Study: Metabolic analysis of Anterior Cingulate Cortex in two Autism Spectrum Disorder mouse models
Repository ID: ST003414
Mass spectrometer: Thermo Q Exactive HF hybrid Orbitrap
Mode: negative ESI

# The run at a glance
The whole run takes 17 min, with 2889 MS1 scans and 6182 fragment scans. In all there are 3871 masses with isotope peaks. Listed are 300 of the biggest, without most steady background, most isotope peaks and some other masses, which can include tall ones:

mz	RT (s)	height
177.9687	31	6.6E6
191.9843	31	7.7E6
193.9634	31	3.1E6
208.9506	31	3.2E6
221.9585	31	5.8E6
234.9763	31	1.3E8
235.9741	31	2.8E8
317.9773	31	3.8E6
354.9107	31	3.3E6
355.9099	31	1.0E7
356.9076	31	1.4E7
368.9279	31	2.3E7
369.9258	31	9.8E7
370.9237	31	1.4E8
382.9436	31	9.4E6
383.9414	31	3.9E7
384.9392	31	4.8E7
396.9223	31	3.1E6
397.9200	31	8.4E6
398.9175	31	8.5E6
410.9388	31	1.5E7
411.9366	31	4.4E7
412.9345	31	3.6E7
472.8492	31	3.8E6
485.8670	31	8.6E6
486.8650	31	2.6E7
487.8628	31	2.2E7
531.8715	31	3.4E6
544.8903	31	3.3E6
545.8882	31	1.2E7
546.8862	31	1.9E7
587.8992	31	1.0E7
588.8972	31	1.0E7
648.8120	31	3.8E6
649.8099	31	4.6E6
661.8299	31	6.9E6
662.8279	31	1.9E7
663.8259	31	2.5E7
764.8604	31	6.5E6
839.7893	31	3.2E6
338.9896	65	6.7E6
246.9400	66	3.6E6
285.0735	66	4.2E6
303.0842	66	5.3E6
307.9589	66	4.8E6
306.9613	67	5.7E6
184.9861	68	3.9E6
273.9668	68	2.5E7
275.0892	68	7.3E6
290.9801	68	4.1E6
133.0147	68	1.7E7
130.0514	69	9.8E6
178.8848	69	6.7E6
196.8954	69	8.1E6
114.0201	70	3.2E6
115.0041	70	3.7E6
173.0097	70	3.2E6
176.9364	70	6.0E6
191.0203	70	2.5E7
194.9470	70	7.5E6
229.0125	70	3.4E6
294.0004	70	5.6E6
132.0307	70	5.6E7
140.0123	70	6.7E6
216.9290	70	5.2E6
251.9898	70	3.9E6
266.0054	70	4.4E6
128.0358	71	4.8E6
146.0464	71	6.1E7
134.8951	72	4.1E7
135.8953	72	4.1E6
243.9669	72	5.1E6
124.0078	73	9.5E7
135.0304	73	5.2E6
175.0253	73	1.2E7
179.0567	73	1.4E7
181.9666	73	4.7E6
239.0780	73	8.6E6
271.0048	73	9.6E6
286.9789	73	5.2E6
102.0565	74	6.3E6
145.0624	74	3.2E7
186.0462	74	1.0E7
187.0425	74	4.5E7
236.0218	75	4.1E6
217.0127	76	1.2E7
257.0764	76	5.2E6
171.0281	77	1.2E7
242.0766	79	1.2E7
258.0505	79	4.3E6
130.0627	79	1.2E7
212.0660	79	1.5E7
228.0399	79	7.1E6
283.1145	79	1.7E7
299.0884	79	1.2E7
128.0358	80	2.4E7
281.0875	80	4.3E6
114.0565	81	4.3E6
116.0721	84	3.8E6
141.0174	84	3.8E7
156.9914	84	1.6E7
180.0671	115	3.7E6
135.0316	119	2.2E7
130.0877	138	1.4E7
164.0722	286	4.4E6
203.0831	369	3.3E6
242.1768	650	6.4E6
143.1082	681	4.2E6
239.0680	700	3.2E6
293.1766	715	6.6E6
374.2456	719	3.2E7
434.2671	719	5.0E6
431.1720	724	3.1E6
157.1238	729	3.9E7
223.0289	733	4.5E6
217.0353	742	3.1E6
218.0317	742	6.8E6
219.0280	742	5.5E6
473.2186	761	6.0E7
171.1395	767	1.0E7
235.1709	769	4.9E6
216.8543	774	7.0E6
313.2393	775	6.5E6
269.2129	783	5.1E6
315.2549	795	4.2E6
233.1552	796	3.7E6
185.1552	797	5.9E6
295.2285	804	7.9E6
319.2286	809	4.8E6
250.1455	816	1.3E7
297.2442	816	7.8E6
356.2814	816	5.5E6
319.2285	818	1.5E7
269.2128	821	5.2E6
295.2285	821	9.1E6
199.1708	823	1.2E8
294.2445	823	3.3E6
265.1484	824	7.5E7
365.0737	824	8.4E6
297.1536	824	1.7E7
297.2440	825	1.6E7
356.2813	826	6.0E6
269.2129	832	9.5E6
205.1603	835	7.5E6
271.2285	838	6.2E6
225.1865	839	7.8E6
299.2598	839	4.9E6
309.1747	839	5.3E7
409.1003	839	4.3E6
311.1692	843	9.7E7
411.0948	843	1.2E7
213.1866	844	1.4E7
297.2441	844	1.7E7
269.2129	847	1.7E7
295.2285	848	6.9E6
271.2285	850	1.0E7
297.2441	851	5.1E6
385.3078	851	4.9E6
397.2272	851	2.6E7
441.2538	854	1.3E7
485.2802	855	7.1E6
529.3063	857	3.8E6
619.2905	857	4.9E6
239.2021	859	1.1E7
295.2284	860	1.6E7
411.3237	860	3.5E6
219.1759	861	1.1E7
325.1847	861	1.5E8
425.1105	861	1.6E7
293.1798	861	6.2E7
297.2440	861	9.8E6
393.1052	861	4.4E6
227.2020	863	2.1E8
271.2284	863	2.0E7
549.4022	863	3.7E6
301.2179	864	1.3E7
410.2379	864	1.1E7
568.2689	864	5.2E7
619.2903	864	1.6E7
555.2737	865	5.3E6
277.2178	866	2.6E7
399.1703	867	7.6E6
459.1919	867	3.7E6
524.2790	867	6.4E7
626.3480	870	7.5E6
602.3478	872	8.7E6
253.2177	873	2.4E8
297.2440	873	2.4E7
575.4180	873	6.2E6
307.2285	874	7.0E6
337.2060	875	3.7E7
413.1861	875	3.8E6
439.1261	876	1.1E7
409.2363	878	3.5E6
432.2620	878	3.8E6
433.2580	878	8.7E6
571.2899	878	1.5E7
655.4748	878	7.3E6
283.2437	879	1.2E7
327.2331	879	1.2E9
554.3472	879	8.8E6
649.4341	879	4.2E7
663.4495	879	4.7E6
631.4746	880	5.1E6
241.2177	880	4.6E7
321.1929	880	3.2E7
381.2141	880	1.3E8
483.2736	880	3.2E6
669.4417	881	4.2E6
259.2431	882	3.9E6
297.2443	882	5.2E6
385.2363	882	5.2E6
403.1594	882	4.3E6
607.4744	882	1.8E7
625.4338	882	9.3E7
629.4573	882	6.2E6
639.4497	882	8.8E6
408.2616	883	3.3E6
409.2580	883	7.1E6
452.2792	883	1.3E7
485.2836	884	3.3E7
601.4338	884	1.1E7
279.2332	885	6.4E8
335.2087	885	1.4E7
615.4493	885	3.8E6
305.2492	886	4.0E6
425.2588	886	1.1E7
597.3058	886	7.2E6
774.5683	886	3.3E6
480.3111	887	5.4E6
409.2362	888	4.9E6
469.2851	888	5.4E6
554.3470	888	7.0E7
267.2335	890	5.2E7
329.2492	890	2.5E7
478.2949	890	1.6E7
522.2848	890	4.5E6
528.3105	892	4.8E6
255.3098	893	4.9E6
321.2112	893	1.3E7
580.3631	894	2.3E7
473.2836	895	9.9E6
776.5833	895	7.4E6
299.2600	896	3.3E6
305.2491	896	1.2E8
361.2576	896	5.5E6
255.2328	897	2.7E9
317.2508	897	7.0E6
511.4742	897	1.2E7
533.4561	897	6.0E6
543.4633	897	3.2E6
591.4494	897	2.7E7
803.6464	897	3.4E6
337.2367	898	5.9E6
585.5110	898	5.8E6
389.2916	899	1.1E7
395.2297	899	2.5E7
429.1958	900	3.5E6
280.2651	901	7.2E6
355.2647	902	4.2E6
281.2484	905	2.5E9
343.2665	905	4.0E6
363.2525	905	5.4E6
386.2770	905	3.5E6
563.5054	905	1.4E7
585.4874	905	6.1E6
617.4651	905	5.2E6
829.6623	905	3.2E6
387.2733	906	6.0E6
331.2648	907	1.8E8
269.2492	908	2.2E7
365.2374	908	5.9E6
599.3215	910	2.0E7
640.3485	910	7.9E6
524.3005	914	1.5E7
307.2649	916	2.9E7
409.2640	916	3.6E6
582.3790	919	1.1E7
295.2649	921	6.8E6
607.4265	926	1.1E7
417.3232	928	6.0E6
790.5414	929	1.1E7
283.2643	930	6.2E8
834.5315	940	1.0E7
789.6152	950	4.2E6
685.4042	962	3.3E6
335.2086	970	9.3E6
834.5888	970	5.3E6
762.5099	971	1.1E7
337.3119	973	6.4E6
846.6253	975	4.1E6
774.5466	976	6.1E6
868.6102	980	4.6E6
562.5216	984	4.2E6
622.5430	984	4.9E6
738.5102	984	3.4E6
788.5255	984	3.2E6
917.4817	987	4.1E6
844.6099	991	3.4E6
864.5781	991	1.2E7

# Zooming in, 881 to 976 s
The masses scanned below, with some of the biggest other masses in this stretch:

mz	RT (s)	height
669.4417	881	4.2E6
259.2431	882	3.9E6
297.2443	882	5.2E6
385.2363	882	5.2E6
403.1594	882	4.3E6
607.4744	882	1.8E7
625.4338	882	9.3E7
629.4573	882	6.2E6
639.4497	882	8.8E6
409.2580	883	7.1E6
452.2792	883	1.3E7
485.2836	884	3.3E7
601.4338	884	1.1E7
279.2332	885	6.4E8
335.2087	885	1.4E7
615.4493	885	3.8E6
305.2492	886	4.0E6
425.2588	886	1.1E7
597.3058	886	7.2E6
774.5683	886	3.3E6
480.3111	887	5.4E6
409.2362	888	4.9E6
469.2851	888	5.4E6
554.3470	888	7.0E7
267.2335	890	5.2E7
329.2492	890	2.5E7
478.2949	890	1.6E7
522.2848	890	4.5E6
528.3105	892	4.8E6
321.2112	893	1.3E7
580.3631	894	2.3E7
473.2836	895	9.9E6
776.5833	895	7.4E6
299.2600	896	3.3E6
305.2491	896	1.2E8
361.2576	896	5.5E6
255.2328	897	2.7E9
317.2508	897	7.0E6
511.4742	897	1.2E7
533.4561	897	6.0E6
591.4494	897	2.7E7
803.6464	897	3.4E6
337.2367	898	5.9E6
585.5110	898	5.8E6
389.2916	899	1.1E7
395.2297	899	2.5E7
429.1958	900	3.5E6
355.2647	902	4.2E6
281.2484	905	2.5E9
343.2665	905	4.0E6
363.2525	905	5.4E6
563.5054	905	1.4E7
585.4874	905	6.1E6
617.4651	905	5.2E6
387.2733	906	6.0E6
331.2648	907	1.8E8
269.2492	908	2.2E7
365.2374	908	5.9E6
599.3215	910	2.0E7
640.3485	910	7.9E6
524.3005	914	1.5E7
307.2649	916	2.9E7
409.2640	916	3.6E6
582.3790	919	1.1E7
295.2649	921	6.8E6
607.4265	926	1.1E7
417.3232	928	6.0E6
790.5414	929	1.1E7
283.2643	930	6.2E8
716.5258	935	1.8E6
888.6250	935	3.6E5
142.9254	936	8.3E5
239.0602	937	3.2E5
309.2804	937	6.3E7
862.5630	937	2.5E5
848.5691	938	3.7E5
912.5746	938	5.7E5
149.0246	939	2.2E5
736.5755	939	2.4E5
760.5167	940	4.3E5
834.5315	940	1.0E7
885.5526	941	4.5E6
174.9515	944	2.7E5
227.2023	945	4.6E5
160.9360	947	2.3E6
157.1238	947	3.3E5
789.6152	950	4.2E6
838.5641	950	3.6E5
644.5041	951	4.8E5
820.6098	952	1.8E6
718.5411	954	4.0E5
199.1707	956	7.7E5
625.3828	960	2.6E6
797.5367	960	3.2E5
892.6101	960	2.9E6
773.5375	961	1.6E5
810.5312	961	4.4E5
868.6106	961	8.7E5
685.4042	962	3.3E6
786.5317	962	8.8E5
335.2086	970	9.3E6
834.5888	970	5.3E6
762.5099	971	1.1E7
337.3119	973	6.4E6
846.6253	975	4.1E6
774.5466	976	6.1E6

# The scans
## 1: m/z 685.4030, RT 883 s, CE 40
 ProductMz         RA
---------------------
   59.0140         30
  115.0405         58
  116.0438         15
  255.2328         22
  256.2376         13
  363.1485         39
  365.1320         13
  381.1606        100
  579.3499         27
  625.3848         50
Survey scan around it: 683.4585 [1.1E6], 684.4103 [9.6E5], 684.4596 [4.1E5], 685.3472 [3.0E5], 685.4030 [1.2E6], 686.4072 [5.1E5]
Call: Formula: undetermined. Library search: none.

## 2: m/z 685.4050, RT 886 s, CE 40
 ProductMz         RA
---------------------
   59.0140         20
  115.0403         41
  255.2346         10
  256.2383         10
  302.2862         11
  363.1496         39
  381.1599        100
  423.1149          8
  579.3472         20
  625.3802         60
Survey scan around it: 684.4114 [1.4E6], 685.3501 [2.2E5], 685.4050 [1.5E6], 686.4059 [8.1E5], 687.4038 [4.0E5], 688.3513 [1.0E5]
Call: Formula: undetermined. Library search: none.

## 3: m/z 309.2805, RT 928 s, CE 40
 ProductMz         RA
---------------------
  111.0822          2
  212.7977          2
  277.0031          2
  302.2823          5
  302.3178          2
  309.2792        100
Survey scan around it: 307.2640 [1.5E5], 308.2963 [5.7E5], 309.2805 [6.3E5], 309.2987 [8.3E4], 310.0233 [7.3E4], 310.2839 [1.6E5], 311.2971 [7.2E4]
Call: Ion formula probably C20H37O2-.

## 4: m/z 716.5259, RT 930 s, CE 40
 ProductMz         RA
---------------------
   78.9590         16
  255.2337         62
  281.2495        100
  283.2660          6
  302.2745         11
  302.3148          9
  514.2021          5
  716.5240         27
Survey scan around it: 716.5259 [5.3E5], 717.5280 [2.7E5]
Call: Tentatively the lipid PE 34:1 (C39H76NO8P, [M-H]-). (p = 0.53).
Peaks: 716.5240 C39H75NO8P- (precursor); 283.2660 C18H35O2-; 281.2495 C18H33O2-; 255.2337 C16H31O2-; 78.9590 O3P-

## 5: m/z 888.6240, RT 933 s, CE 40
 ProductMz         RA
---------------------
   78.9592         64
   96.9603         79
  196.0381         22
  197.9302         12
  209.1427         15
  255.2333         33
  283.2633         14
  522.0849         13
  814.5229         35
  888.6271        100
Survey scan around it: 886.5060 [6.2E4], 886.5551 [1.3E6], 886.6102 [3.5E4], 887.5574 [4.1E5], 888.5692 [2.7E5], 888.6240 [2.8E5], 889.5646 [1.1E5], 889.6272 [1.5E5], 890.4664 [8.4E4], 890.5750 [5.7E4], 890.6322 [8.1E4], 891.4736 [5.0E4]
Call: Ion formula probably C48H90NO11S-. A better scan would help confirm this.

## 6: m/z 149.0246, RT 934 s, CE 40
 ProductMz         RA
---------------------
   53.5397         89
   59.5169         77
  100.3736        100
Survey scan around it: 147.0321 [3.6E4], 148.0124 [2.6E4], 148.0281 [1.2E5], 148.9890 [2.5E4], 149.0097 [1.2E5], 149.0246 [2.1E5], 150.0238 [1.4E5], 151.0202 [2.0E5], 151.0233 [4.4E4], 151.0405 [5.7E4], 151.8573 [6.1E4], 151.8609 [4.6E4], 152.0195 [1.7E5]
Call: Ion formula probably C8H5O3-. Possibly formed in the source.

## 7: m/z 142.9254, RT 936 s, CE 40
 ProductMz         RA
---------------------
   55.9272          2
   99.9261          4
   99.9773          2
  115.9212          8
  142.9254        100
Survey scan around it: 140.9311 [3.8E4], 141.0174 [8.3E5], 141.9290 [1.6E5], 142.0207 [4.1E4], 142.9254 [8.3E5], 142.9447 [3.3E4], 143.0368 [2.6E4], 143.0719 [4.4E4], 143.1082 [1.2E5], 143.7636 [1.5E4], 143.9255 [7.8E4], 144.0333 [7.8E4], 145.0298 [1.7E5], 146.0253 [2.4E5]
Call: Ion formula probably C3BrN2-. A better scan would help confirm this.

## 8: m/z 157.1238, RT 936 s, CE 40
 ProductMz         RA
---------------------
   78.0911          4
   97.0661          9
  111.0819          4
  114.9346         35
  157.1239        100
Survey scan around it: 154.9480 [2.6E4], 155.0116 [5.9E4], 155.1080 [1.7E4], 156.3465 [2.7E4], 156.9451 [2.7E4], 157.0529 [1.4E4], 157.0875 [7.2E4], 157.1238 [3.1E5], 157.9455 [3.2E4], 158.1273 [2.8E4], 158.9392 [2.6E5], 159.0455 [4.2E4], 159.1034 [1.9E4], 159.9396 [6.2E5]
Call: Ion formula C9H17O2-; adduct and structure open.

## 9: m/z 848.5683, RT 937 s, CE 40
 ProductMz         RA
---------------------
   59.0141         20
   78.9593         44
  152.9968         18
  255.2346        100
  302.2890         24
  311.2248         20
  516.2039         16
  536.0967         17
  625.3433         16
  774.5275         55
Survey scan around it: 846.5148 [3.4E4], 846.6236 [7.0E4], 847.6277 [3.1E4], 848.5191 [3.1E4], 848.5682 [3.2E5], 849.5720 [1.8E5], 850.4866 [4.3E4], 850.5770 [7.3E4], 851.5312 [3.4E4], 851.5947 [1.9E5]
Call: Ion C44H83NO12P-, likely [M+CH3COO]- of C42H80NO10P; structure open. (p = 0.73). Class: Glycerophospholipids.
Peaks: 255.2346 C16H31O2-; 152.9968 C3H6O5P-; 78.9593 O3P-; 59.0141 C2H3O2-

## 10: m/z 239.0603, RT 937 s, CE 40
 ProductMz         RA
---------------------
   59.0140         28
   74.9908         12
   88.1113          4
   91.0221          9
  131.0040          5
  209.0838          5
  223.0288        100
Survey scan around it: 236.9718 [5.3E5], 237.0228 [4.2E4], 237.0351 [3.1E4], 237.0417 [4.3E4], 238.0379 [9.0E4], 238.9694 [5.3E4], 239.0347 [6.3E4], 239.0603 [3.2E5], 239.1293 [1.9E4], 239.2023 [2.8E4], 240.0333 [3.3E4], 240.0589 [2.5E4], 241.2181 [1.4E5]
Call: Best formula C8H16O6S as [M-H]-; not identified further.
Peaks: 223.0288 C7H11O6S- (loss of CH4); 91.0221 C3H7OS-; 74.9908 C2H3OS-; 59.0140 C2H3O2-

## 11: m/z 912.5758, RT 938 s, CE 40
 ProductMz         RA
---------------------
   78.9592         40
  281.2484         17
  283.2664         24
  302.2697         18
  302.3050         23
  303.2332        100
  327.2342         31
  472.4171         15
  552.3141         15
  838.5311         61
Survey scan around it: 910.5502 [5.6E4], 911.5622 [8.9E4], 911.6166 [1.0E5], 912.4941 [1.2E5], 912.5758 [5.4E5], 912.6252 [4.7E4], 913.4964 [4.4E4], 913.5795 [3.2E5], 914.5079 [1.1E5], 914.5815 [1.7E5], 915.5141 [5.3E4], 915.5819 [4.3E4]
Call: Probably PC 42:10, C50H80NO8P, as [M+CH3COO]-. A better scan would help confirm this. (p = 0.76).
Peaks: 472.4171 C31H54NO2-; 327.2342 C22H31O2-; 303.2332 C20H31O2-; 281.2484 C18H33O2-; 78.9592 O3P-

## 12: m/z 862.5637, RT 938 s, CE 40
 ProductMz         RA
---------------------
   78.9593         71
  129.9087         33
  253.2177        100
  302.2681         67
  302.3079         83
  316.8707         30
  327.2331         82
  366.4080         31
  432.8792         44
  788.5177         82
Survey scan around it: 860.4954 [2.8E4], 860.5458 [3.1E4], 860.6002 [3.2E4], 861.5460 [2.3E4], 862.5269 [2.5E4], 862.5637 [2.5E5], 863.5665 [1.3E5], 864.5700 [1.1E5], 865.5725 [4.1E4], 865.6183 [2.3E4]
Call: Lipid PC 38:7 (C46H78NO8P, [M+CH3COO]-); chains and positions are not fixed. (p = 0.95).
Peaks: 327.2331 C22H31O2-; 302.3079 C18H40NO2-; 253.2177 C16H29O2-; 78.9593 O3P-

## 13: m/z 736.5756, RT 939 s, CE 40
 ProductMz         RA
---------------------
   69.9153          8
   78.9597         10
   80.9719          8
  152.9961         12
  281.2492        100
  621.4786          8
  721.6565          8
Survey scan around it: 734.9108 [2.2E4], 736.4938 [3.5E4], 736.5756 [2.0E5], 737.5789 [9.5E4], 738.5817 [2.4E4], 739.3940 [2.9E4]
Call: Ion formula probably C43H78NO8-.
Peaks: 281.2492 C18H33O2-

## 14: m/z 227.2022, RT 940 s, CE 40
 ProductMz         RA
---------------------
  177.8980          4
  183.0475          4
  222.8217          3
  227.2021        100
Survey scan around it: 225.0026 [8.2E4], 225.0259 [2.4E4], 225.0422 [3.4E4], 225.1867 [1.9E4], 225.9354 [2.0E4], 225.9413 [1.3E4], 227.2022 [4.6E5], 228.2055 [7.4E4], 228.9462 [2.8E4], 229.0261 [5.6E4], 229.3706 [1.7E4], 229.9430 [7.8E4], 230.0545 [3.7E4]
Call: Ion formula C14H27O2-; adduct and structure open.

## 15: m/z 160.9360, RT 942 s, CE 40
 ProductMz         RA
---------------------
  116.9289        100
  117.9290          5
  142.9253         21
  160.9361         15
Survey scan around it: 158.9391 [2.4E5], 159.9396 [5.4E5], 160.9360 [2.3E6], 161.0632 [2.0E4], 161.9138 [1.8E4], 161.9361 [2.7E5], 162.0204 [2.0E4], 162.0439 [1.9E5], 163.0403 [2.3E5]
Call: Reads as inorganic or metal-containing ion. (p = 0.80)

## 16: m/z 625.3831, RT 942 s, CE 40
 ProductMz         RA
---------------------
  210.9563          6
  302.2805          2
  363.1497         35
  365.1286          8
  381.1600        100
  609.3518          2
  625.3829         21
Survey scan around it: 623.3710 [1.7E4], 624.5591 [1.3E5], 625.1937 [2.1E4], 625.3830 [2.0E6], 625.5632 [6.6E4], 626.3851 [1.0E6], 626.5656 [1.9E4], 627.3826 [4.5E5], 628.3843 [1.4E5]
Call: Ranked ion formulas (unconfirmed): C31H61O8S2-, score 0.87. If right, neutral C31H62O8S2, [M-H]-. Under C31H61O8S2-: fragments: 381.1600 C16H29O8S-, 365.1286 C15H25O8S-, 363.1497 C16H27O7S-, 210.9563 C4H3O8S-. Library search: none.

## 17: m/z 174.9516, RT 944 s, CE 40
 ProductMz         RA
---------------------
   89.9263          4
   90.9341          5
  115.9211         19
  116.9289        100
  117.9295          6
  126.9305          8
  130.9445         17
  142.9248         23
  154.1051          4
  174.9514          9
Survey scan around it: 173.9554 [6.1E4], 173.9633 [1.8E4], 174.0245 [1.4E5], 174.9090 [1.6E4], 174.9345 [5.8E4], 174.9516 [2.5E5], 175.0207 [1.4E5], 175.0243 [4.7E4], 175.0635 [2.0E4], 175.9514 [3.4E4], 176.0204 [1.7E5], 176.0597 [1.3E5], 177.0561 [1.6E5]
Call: Reads as inorganic or metal-containing ion. (p = 0.80) The spectrum may be mixed.

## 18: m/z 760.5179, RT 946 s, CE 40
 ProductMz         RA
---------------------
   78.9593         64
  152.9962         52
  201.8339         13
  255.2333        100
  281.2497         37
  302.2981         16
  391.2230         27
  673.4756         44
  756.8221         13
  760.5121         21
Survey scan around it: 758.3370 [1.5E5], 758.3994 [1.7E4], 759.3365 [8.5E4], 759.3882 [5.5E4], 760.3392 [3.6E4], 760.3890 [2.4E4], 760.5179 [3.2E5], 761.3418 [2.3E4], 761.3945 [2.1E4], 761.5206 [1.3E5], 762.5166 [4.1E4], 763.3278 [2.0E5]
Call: Ion C40H75NO10P-, likely [M-H]- of C40H76NO10P; structure open. (p = 0.95). Class: Glycerophospholipids.
Peaks: 760.5121 C40H75NO10P- (precursor); 281.2497 C18H33O2-; 255.2333 C16H31O2-; 152.9962 C3H6O5P-; 78.9593 O3P-

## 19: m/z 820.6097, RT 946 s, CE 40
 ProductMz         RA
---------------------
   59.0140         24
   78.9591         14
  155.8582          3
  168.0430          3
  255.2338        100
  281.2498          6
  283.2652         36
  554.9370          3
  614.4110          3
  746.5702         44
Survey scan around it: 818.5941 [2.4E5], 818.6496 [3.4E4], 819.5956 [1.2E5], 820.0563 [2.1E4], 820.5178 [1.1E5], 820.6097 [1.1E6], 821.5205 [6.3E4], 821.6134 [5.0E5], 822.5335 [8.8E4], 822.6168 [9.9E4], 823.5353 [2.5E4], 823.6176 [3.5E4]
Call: phosphatidylcholine; PC 16:0_18:0; C42H84NO8P; [M+CH3COO]-. Branching and the place of the chain on the backbone are not determined.
Peaks: 746.5702 C41H81NO8P- (loss of C3H6O2); 283.2652 C18H35O2-; 281.2498 C18H33O2-; 255.2338 C16H31O2-; 78.9591 O3P-; 59.0140 C2H3O2-

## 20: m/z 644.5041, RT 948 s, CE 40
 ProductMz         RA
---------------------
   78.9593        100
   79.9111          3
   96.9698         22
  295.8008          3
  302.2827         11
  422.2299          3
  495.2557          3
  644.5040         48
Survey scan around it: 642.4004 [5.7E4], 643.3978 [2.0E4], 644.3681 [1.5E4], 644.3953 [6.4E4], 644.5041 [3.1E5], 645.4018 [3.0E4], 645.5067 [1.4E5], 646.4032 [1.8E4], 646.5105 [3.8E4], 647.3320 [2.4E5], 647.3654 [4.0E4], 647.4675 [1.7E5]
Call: Lipid CerP 36:1;O2 (C36H72NO6P, [M-H]-); chains and positions are not fixed. (p = 0.93).
Peaks: 644.5040 C36H71NO6P- (precursor); 96.9698 H2O4P-; 78.9593 O3P-

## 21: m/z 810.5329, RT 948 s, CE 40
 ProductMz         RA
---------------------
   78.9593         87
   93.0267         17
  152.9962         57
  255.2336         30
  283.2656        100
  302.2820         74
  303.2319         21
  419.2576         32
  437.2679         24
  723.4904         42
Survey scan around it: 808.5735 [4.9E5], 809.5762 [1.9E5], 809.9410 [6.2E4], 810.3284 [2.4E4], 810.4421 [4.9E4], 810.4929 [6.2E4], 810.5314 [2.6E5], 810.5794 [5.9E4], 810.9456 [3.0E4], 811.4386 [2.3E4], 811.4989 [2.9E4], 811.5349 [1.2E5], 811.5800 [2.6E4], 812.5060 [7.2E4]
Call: Ion C44H77NO10P-, likely [M-H]- of C44H78NO10P; structure open. (p = 0.93). Class: Glycerophospholipids.
Peaks: 437.2679 C21H42O7P-; 419.2576 C21H40O6P-; 283.2656 C18H35O2-; 255.2336 C16H31O2-; 152.9962 C3H6O5P-; 78.9593 O3P-

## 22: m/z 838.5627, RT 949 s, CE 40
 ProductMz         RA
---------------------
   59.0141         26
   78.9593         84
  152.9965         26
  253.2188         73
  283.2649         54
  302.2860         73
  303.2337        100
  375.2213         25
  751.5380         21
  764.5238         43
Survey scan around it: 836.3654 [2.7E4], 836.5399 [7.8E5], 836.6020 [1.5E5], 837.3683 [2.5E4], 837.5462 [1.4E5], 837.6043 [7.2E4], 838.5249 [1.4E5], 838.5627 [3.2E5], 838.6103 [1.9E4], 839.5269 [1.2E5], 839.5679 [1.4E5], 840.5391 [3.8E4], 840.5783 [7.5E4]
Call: phosphatidylcholine; PC 16:1_20:4; C44H78NO8P; [M+CH3COO]-.
Peaks: 764.5238 C43H75NO8P- (loss of C3H6O2); 375.2213 C25H29NO2-•; 303.2337 C20H31O2-; 302.2860 C21H36N-; 283.2649 C18H35O2-; 253.2188 C16H29O2-; 152.9965 C3H6O5P-; 78.9593 O3P-; 59.0141 C2H3O2-

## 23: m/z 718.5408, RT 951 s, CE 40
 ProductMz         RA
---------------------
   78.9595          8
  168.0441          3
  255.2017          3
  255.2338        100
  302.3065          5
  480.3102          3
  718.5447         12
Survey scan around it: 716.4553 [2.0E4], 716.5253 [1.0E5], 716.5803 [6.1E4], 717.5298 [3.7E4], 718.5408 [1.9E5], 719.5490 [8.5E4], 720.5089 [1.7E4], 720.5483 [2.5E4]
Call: Ion formula C39H77NO8P-; adduct and structure open. (p = 1.00). Class: Glycerophospholipids.
Peaks: 718.5447 C39H77NO8P- (precursor); 302.3065 C18H40NO2-; 255.2338 C16H31O2-; 78.9595 O3P-

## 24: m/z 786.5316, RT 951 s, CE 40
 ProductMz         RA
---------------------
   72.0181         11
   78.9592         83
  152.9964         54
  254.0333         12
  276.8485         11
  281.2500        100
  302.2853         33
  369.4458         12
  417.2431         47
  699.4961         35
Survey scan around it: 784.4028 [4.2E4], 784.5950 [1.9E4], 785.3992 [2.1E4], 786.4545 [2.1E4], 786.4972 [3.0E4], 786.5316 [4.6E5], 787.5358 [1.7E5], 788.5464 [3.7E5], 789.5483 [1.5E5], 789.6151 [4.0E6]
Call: The fragments point to phosphatidylserine: PS 18:1_18:1, C42H78NO10P, [M-H]-.
Peaks: 417.2431 C21H38O6P-; 302.2853 C21H36N-; 281.2500 C18H33O2-; 152.9964 C3H6O5P-; 78.9592 O3P-

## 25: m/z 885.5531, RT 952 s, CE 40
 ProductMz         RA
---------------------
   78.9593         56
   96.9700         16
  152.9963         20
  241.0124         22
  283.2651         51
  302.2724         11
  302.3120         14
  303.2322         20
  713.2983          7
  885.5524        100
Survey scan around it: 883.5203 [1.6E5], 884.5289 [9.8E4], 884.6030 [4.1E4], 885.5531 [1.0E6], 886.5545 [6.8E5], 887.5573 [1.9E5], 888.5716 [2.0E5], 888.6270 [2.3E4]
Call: Lipid: PI 18:0_20:4 (C47H83O13P, [M-H]-).
Peaks: 885.5524 C47H82O13P- (precursor); 283.2651 C18H35O2-; 241.0124 C6H10O8P-; 152.9963 C3H6O5P-; 96.9700 H2O4P-; 78.9593 O3P-

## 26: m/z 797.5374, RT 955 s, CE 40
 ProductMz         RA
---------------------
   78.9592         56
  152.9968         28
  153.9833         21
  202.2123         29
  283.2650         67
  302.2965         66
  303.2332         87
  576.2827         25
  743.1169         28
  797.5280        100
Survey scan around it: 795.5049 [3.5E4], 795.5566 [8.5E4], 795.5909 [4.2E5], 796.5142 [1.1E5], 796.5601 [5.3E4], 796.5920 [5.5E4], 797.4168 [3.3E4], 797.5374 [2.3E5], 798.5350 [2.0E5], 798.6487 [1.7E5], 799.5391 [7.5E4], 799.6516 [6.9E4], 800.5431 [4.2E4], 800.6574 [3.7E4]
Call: Level 3: PG 18:0_20:4 | C44H79O10P | [M-H]-.
Peaks: 797.5280 C44H78O10P- (precursor); 303.2332 C20H31O2-; 283.2650 C18H35O2-; 152.9968 C3H6O5P-; 78.9592 O3P-

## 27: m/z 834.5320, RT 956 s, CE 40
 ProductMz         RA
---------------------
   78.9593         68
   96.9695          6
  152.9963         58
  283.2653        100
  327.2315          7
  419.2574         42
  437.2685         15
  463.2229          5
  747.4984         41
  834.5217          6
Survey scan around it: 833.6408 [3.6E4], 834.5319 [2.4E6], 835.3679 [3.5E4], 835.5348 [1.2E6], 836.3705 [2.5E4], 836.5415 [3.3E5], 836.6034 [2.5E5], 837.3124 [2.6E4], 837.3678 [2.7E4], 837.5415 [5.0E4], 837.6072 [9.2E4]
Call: Ion C46H77NO10P-, likely [M-H]- of C46H78NO10P; structure open. (p = 1.00).
Peaks: 834.5217 C46H77NO10P- (precursor); 747.4984 C43H72O8P- (loss of C3H5NO2); 437.2685 C21H42O7P-; 419.2574 C21H40O6P-; 327.2315 C15H36O5P-; 283.2653 C18H35O2-; 152.9963 C3H6O5P-; 96.9695 H2O4P-; 78.9593 O3P-

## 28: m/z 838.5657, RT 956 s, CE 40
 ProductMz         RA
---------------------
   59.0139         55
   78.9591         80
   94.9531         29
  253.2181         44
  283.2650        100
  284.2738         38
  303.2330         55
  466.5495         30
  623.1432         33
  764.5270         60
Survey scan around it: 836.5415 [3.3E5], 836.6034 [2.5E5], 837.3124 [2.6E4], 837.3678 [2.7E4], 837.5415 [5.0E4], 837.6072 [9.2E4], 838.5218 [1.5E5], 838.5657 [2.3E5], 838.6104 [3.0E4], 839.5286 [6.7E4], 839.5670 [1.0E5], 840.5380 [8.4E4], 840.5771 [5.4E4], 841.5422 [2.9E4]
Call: Fragments are those of a phosphatidylcholine. Mass fits PC 16:1_20:4, C44H78NO8P, as [M+CH3COO]-. Chain lengths come from the fragments; sn-positions and double-bond positions are open.
Peaks: 764.5270 C43H75NO8P- (loss of C3H6O2); 303.2330 C20H31O2-; 283.2650 C18H35O2-; 253.2181 C16H29O2-; 78.9591 O3P-; 59.0139 C2H3O2-

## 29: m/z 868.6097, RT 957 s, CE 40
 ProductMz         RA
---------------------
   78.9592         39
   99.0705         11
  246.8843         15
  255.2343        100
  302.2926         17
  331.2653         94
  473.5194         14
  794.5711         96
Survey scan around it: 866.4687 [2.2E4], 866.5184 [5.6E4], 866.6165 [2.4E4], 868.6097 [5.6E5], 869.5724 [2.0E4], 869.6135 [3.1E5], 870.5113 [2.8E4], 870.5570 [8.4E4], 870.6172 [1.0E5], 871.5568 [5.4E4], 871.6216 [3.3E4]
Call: The fragments point to phosphatidylcholine: PC 16:0_22:4, C46H84NO8P, [M+CH3COO]-. Double-bond positions are not determined.
Peaks: 794.5711 C45H81NO8P- (loss of C3H6O2); 331.2653 C22H35O2-; 255.2343 C16H31O2-; 78.9592 O3P-

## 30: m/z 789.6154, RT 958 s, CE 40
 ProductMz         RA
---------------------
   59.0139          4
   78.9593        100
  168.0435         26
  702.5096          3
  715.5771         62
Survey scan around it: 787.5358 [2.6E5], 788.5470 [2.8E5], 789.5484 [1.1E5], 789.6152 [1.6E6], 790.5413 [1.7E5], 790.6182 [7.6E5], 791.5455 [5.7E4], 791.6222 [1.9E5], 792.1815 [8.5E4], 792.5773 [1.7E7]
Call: Lipid SM 36:1;O2 (C41H83N2O6P, [M+CH3COO]-); chains and positions are not fixed. (p = 1.00).
Peaks: 715.5771 C40H80N2O6P- (loss of C3H6O2); 168.0435 C4H11NO4P-; 78.9593 O3P-; 59.0139 C2H3O2-

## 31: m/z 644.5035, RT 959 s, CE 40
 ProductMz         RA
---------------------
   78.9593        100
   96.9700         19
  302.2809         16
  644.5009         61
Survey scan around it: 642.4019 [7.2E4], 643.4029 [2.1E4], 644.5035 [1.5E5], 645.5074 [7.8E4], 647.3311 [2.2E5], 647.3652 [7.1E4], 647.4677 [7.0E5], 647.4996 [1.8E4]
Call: Lipid CerP 36:1;O2 (C36H72NO6P, [M-H]-); chains and positions are not fixed. (p = 0.93).
Peaks: 644.5009 C36H71NO6P- (precursor); 96.9700 H2O4P-; 78.9593 O3P-

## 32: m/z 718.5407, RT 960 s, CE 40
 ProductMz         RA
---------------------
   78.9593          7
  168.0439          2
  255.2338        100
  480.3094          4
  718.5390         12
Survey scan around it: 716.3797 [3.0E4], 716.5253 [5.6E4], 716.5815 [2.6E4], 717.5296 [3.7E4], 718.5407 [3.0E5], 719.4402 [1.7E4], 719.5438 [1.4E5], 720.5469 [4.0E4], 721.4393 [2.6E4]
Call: Ion formula C39H77NO8P-; adduct and structure open. (p = 1.00). Class: Glycerophospholipids.
Peaks: 718.5390 C39H77NO8P- (precursor); 255.2338 C16H31O2-; 78.9593 O3P-

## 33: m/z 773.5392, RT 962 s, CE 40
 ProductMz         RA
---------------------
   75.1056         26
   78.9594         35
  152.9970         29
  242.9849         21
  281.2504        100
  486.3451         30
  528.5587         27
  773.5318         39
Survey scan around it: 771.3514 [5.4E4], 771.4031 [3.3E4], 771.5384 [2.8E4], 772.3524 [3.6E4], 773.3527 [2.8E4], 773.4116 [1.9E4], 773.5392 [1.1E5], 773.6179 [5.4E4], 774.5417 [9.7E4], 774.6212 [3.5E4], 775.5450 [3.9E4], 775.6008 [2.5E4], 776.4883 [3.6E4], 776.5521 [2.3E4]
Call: Level 3: PG 18:1_18:1 | C42H79O10P | [M-H]-.
Peaks: 773.5318 C42H78O10P- (precursor); 152.9970 C3H6O5P-; 78.9594 O3P-

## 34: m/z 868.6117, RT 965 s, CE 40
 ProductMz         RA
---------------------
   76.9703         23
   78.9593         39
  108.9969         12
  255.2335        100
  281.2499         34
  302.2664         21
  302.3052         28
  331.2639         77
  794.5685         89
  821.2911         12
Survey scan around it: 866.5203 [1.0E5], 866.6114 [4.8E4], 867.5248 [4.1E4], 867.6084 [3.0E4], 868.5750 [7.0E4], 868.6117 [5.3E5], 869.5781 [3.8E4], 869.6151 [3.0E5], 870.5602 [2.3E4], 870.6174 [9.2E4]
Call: Fragments are those of a phosphatidylcholine. Mass fits PC 16:0_22:4, C46H84NO8P, as [M+CH3COO]-.
Peaks: 281.2499 C18H33O2-; 255.2335 C16H31O2-; 78.9593 O3P-

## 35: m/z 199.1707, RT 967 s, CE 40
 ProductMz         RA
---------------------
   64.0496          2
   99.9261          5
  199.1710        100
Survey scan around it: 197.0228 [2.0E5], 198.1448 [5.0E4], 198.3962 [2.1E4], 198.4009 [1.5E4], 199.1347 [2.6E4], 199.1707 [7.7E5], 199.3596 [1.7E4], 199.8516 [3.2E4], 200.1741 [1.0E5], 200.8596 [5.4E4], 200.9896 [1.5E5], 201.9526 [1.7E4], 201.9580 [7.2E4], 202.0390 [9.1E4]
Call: Ion formula probably C12H23O2-. A better scan would help confirm this.

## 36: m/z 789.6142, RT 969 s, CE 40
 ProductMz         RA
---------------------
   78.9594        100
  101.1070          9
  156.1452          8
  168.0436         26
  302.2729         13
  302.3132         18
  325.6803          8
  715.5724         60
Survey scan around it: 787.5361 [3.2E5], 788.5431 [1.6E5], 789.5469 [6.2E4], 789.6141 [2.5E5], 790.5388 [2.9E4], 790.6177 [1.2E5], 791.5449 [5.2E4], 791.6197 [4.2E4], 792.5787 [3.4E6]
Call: Ion C43H86N2O8P-, likely [M+CH3COO]- of C41H83N2O6P; structure open. A better scan would help confirm this. (p = 0.90).
Peaks: 302.2729 C20H34N2-•; 168.0436 C4H11NO4P-; 78.9594 O3P-

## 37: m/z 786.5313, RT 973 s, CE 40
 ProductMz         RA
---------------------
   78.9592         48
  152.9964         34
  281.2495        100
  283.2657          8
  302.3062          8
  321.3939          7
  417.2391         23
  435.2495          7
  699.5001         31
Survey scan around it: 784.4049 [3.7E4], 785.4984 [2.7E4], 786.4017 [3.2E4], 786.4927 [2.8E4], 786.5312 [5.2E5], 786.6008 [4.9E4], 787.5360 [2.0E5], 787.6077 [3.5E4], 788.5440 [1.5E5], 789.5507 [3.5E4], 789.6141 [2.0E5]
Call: phosphatidylserine; PS 18:1_18:1; C42H78NO10P; [M-H]-.
Peaks: 699.5001 C39H72O8P- (loss of C3H5NO2); 283.2657 C18H35O2-; 281.2495 C18H33O2-; 152.9964 C3H6O5P-; 78.9592 O3P-

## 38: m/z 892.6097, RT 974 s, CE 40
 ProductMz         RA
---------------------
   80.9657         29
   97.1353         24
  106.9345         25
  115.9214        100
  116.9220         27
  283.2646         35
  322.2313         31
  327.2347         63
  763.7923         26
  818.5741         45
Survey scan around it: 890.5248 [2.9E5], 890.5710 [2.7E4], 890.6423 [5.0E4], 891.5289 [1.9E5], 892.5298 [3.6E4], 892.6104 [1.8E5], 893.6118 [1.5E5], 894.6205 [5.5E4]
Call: [M+CH3COO]- of PC 18:0_22:6, C48H84NO8P (rule-based lipid annotation).
Peaks: 818.5741 C47H81NO8P- (loss of C3H6O2); 327.2347 C22H31O2-; 283.2646 C18H35O2-

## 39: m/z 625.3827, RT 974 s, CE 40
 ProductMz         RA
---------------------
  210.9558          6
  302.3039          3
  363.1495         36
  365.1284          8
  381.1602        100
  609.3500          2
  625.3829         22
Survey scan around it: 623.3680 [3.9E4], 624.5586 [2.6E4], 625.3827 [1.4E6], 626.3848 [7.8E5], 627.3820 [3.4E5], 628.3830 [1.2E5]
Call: Ranked ion formulas (unconfirmed): C31H61O8S2-, score 0.51; C33H58N2O5PS-, score 0.49. If right, neutral C31H62O8S2, [M-H]-. Under C31H61O8S2-: assigned ions: 381.1602 C16H29O8S-, 365.1284 C15H25O8S-, 363.1495 C16H27O7S-, 210.9558 C4H3O8S-. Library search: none.

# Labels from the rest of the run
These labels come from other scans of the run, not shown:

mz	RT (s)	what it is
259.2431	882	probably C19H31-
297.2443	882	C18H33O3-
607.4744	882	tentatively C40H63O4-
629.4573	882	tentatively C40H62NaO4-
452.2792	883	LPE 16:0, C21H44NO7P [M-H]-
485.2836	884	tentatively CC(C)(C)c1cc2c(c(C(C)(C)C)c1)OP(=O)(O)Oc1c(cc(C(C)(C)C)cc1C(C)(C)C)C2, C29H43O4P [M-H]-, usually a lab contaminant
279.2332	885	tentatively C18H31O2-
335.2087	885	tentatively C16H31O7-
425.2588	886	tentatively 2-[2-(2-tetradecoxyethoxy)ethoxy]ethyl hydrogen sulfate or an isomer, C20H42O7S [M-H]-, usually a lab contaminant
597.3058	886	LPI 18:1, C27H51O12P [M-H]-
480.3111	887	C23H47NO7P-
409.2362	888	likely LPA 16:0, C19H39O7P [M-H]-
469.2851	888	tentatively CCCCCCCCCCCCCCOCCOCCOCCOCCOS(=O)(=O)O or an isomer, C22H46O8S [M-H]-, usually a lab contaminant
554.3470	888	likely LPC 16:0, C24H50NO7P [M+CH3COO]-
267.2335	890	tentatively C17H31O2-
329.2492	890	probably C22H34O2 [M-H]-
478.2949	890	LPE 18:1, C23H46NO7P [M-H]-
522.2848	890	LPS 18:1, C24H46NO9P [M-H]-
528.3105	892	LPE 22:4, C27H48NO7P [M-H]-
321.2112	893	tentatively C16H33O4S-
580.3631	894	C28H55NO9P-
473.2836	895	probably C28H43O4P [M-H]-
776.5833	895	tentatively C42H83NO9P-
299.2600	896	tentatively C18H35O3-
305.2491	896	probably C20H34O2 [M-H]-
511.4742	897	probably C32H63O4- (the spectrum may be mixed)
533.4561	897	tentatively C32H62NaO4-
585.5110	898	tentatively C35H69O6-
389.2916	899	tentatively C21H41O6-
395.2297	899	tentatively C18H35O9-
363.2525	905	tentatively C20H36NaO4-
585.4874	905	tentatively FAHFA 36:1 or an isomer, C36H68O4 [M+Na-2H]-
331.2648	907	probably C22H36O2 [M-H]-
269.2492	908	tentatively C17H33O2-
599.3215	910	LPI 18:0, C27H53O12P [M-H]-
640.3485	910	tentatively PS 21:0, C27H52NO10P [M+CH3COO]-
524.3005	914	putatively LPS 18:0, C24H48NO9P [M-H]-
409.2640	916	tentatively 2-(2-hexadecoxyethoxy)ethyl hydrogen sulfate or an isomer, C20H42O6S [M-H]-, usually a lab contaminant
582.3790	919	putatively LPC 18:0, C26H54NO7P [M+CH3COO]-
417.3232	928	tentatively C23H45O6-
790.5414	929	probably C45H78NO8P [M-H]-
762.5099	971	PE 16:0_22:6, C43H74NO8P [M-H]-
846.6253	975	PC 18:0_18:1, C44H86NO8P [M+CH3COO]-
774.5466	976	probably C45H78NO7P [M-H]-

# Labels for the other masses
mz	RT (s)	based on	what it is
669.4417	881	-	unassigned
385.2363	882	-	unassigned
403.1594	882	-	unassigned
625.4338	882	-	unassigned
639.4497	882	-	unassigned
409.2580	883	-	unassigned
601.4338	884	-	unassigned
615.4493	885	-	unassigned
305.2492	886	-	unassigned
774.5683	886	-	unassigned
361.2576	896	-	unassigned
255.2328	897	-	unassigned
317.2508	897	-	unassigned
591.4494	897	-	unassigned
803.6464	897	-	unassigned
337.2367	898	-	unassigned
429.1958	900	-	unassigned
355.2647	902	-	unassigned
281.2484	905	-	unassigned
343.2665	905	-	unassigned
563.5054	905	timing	probably [M-H]- of the molecule that gives 585.4874 (tentatively FAHFA 36:1 or an isomer)
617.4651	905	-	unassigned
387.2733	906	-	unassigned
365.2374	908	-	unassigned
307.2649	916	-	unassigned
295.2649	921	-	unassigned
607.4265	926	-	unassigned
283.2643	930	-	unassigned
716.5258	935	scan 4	tentatively PE 34:1, C39H76NO8P [M-H]-
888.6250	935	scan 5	tentatively C48H90NO11S-
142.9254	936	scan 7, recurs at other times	tentatively C3BrN2- (perhaps background, or a peak's tail)
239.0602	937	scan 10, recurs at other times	probably C8H16O6S [M-H]- (perhaps background, or a peak's tail)
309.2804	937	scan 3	tentatively C20H37O2-
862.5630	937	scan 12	PC 38:7, C46H78NO8P [M+CH3COO]-
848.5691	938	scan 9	probably C42H80NO10P [M+CH3COO]-
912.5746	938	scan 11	likely PC 42:10, C50H80NO8P [M+CH3COO]-
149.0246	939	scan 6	tentatively C8H5O3-
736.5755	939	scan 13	tentatively C43H78NO8-
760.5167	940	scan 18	probably C40H76NO10P [M-H]-
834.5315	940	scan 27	probably C46H78NO10P [M-H]-
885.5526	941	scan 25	PI 18:0_20:4, C47H83O13P [M-H]-
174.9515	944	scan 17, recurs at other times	probably an inorganic or metal-containing ion (perhaps background, or a peak's tail)
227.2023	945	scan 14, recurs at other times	probably C14H27O2- (perhaps background, or a peak's tail)
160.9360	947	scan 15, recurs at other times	probably an inorganic or metal-containing ion (perhaps background, or a peak's tail)
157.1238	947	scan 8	probably C9H17O2-
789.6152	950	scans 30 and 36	SM 36:1;O2, C41H83N2O6P [M+CH3COO]-
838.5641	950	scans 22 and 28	PC 16:1_20:4, C44H78NO8P [M+CH3COO]-
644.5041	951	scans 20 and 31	CerP 36:1;O2, C36H72NO6P [M-H]-
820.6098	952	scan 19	PC 16:0_18:0, C42H84NO8P [M+CH3COO]-
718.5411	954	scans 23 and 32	C39H77NO8P-
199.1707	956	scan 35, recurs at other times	tentatively C12H23O2- (perhaps background, or a peak's tail)
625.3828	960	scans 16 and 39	unassigned
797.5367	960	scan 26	PG 18:0_20:4 or its isomer BMP, C44H79O10P [M-H]-
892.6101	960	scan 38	PC 18:0_22:6, C48H84NO8P [M+CH3COO]-
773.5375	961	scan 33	PG 18:1_18:1 or its isomer BMP, C42H79O10P [M-H]-
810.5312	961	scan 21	probably C44H78NO10P [M-H]-
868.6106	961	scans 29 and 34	PC 16:0_22:4, C46H84NO8P [M+CH3COO]-
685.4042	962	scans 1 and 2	unassigned
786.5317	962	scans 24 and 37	PS 18:1_18:1, C42H78NO10P [M-H]-
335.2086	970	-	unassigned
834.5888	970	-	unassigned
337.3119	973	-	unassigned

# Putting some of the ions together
- At 905 s, 2 masses probably come from one molecule, tentatively FAHFA 36:1 or an isomer (C36H68O4): 585.4874 [M+Na-2H]- and 563.5054 [M-H]-.